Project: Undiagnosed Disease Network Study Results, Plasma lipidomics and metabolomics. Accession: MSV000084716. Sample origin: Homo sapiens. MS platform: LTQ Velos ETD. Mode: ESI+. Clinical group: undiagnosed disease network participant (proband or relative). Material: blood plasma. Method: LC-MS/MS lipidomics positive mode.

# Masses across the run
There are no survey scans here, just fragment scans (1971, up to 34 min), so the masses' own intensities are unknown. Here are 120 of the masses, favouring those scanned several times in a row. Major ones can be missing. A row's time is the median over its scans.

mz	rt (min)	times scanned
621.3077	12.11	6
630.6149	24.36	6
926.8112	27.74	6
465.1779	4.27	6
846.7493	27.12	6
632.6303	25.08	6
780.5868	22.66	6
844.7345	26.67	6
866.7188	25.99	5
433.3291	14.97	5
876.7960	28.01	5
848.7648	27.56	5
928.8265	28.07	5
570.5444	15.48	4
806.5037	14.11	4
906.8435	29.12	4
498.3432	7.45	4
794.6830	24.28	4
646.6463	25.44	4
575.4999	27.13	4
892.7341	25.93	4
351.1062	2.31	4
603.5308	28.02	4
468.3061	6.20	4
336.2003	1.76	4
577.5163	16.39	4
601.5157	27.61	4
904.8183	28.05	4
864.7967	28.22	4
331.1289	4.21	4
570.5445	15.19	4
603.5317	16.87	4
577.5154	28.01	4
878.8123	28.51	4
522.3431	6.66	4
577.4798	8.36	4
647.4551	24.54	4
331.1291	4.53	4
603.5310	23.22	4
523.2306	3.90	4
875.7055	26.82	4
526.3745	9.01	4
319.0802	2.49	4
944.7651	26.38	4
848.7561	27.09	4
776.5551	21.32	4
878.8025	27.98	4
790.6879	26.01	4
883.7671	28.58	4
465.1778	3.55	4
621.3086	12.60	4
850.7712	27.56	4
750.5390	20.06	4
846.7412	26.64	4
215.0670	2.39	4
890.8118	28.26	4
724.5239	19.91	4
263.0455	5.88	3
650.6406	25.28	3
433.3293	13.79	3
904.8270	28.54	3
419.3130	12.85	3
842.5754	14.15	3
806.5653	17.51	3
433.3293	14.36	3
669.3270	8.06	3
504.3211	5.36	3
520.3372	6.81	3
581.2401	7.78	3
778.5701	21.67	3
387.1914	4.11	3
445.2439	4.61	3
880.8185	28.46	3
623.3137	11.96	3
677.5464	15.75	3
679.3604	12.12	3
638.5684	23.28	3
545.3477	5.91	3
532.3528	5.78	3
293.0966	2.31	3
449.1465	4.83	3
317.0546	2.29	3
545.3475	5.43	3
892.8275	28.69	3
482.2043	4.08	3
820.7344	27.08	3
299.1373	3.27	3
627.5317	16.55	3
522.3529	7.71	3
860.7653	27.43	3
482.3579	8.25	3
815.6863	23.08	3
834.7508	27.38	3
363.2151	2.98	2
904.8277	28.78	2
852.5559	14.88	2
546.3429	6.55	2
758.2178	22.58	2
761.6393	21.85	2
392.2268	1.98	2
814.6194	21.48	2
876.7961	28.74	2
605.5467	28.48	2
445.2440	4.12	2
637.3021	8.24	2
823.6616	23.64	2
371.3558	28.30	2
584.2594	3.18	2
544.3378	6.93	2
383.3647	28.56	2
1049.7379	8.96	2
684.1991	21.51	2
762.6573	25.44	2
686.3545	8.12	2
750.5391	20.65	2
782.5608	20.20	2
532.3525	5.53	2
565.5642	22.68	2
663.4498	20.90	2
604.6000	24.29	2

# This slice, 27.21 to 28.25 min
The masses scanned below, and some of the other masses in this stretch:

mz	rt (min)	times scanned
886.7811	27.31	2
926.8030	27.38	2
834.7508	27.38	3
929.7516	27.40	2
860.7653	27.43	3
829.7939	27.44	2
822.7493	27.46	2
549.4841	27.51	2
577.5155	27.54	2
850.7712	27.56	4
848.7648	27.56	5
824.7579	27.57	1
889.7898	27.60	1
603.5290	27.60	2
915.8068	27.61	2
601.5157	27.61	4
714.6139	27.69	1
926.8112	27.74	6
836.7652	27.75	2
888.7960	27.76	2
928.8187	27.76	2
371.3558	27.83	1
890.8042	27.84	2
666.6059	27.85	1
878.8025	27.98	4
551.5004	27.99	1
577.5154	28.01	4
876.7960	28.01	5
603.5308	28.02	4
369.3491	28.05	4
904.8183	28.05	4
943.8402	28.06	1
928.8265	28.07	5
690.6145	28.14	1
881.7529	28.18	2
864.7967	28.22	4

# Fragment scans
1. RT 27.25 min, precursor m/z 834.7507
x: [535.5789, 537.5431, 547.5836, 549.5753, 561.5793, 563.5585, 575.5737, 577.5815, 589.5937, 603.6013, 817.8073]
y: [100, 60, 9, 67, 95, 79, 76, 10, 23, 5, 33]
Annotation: Best ion formula, uncertain: C52H100NO6+.

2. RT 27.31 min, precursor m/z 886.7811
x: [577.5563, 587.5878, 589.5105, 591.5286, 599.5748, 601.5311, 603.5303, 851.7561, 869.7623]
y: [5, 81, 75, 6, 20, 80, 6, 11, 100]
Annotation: Best ion formula, uncertain: C56H104NO6+.

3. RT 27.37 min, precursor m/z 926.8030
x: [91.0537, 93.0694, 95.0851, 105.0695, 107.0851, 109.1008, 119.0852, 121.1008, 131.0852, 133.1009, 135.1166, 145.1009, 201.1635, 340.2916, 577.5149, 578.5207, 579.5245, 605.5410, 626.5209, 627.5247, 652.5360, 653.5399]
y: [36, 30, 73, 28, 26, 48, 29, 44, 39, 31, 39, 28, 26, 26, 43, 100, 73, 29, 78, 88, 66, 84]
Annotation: The ion is C59H106NO6+. The selected precursor is its M+2 isotope peak.

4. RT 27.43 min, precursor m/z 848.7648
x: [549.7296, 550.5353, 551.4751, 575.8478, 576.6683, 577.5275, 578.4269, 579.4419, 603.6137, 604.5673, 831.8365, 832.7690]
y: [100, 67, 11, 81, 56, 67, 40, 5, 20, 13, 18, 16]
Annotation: Best ion formula, uncertain: C53H102NO6+.

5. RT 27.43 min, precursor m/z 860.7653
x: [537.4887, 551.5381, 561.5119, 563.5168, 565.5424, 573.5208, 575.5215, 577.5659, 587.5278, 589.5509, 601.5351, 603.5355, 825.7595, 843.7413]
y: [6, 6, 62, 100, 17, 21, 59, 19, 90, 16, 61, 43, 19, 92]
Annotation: Best ion formula, uncertain: C54H102NO6+.

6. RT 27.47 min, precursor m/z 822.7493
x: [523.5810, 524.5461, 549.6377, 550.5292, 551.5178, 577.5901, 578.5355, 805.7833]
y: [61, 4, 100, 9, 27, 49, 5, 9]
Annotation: Best ion formula, uncertain: C51H100NO6+. This scan alone may not settle the call.

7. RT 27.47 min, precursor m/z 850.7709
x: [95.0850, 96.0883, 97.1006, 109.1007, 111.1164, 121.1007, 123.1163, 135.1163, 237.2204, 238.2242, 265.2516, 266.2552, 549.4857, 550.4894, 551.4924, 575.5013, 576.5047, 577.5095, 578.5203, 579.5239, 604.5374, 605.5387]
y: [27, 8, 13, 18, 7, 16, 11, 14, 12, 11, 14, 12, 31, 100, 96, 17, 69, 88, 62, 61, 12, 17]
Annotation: Best ion formula, uncertain: C53H102NO6+. The selected precursor is its M+2 isotope peak.

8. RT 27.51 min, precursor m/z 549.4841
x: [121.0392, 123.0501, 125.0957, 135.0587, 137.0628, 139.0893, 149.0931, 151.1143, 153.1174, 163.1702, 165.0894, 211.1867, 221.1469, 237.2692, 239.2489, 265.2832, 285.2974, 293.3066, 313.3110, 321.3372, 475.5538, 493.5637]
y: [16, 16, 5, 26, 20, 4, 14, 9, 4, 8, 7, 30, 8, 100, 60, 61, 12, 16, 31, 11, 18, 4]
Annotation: The ion is C35H65O4+. This scan alone may not settle the call.

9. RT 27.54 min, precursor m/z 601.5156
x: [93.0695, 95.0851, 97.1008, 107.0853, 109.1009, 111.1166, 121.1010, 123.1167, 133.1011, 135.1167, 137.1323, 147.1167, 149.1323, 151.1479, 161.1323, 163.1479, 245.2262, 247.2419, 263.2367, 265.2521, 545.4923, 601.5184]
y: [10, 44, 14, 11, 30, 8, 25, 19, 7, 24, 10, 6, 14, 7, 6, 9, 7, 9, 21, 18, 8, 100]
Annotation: Best ion formula, uncertain: C39H69O4+. Confidence 0.85.
Assigned peaks: 93.0695 = C7H9+; 95.0851 = C7H11+; 97.1008 = C7H13+; 107.0853 = C8H11+; 109.1009 = C8H13+; 111.1166 = C8H15+; 121.1010 = C9H13+; 123.1167 = C9H15+; 133.1011 = C10H13+; 135.1167 = C10H15+; 137.1323 = C10H17+; 147.1167 = C11H15+; 149.1323 = C11H17+; 151.1479 = C11H19+; 161.1323 = C12H17+; 163.1479 = C12H19+; 245.2262 = C18H29+; 247.2419 = C18H31+; 263.2367 = C18H31O+; 265.2521 = C18H33O+; 545.4923 = C36H65O3+ (loss of C3H4O); 601.5184 = precursor

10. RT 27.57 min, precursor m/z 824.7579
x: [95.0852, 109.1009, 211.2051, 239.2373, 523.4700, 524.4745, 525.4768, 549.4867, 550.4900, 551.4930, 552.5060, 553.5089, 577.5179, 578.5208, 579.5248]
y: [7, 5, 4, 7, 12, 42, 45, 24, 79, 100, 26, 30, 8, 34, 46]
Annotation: The ion is C51H100NO6+. The selected precursor is its M+2 isotope peak.

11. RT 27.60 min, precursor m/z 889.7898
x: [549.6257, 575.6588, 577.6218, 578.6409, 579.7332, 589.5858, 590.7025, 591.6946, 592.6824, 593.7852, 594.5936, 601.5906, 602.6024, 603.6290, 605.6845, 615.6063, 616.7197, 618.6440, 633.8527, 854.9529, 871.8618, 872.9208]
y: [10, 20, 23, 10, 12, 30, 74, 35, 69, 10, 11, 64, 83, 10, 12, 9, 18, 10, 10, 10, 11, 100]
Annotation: Best ion formula, uncertain: C55H105N2O6+. Another ion of the same compound would help confirm this.

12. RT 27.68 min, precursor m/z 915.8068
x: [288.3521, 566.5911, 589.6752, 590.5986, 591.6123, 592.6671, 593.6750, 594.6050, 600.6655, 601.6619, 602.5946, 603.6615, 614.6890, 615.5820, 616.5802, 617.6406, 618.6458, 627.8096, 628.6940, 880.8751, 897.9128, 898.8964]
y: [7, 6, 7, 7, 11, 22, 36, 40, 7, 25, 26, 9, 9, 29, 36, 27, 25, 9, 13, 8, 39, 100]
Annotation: Best ion formula, uncertain: C57H107N2O6+. Another ion of the same compound would help confirm this.

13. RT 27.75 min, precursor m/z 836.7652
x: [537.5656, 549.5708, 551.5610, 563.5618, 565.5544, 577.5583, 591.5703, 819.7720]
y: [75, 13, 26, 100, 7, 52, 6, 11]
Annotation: Best ion formula, uncertain: C52H102NO6+. This scan alone may not settle the call.

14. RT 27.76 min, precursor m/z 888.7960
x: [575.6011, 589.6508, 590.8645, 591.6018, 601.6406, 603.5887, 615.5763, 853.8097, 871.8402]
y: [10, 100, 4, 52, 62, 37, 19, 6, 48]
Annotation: Best ion formula, uncertain: C56H106NO6+.

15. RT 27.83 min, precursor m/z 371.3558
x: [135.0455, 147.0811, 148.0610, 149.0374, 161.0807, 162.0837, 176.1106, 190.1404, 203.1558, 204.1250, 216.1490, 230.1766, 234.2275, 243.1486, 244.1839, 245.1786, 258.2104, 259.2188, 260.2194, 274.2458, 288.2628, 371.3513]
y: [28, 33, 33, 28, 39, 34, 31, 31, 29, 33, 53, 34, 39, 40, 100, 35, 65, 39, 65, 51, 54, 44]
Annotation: Fragments with one fitting formula: 161.0807 C7H13O4+, 148.0610 C6H6N5+.

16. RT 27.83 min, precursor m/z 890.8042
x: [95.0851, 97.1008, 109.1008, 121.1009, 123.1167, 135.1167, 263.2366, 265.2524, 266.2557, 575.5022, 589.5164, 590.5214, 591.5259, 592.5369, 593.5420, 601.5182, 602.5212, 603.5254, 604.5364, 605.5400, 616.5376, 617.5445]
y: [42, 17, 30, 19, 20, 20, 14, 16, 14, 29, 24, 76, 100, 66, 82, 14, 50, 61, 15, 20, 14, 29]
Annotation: Best ion formula, uncertain: C56H106NO6+. The selected precursor is its M+2 isotope peak.

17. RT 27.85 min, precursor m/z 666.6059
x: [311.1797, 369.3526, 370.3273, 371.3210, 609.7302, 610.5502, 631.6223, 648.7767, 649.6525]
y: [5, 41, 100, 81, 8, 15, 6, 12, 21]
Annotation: Best ion formula, uncertain: C45H78NO2+. The selected precursor is its M+2 isotope peak.

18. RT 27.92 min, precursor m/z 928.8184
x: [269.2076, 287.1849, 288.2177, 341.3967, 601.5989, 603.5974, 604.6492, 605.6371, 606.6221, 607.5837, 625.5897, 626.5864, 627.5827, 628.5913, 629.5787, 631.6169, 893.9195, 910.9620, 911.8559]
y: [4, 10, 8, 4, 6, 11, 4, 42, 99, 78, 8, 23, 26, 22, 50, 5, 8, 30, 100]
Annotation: The ion is C59H108NO6+. The selected precursor is its M+2 isotope peak.

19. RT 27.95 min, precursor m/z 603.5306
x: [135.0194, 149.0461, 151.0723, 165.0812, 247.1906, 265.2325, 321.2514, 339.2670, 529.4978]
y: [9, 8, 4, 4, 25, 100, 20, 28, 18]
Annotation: The ion is C39H71O4+. This scan alone may not settle the call.

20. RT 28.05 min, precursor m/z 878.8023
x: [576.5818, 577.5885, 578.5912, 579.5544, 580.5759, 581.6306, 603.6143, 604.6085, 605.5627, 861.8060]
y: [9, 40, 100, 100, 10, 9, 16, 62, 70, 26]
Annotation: The ion is C55H106NO6+. The selected precursor is its M+2 isotope peak.

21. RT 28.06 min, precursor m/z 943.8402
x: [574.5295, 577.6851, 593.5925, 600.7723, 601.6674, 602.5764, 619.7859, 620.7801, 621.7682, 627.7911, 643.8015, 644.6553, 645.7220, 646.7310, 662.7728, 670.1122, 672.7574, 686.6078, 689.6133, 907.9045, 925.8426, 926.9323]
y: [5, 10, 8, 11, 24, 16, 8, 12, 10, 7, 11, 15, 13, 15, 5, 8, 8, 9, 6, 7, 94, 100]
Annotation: Best ion formula, uncertain: C59H111N2O6+. Another ion of the same compound would help confirm this.

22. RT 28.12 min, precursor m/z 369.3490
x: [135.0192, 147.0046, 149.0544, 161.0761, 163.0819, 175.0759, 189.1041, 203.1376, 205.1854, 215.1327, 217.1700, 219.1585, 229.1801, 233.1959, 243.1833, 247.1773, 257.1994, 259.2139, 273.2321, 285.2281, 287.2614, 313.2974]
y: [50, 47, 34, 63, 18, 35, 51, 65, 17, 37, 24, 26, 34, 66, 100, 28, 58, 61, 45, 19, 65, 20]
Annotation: Best ion formula, uncertain: C27H45+. This scan alone may not settle the call. Some main peaks are unassigned, so the spectrum may be mixed.

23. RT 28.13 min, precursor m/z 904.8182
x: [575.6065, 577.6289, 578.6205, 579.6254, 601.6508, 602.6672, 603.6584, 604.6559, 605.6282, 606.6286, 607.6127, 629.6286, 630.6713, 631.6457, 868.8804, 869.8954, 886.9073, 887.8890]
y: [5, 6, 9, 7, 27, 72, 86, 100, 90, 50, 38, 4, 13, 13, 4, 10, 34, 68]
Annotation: The ion is C57H108NO6+. The selected precursor is its M+2 isotope peak.

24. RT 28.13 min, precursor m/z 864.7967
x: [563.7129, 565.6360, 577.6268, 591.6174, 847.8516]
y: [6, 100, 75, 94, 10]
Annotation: The ion is C54H106NO6+. This scan alone may not settle the call.

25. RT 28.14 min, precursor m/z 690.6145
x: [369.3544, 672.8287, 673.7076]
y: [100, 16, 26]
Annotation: Best ion formula, uncertain: C47H80NO2+. This scan alone may not settle the call.

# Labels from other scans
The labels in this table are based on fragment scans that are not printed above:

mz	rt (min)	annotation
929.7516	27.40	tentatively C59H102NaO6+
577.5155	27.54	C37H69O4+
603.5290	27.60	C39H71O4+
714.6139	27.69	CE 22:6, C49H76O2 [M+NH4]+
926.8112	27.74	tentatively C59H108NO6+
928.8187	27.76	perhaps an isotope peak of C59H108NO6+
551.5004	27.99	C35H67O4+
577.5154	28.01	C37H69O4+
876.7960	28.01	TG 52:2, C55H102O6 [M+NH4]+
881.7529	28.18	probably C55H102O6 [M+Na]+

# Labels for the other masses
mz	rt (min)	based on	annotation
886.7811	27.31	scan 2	tentatively C56H104NO6+
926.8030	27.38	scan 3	perhaps an isotope peak of C59H106NO6+
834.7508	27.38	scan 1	tentatively C52H100NO6+
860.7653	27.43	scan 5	tentatively C54H102NO6+
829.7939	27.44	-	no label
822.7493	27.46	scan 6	tentatively C51H100NO6+
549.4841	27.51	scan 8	probably C35H65O4+
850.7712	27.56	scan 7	perhaps an isotope peak of C53H102NO6+
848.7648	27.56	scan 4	tentatively C53H102NO6+
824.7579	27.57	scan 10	perhaps an isotope peak of C51H100NO6+
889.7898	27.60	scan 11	tentatively C55H105N2O6+
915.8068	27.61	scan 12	tentatively C57H107N2O6+
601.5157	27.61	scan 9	tentatively C39H69O4+
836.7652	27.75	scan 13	tentatively C52H102NO6+
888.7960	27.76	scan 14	tentatively C56H106NO6+
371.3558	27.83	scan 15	no label
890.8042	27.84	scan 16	perhaps an isotope peak of C56H106NO6+
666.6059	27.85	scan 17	perhaps an isotope peak of C45H78NO2+
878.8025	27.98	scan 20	perhaps an isotope peak of C55H106NO6+
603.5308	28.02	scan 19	probably C39H71O4+
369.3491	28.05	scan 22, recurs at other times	tentatively C27H45+ (the spectrum may be mixed) (perhaps background, or a peak's tail)
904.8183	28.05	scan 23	perhaps an isotope peak of C57H108NO6+
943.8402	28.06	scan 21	tentatively C59H111N2O6+
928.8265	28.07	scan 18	perhaps an isotope peak of C59H108NO6+
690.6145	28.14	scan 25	tentatively C47H80NO2+
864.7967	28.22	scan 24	probably C54H106NO6+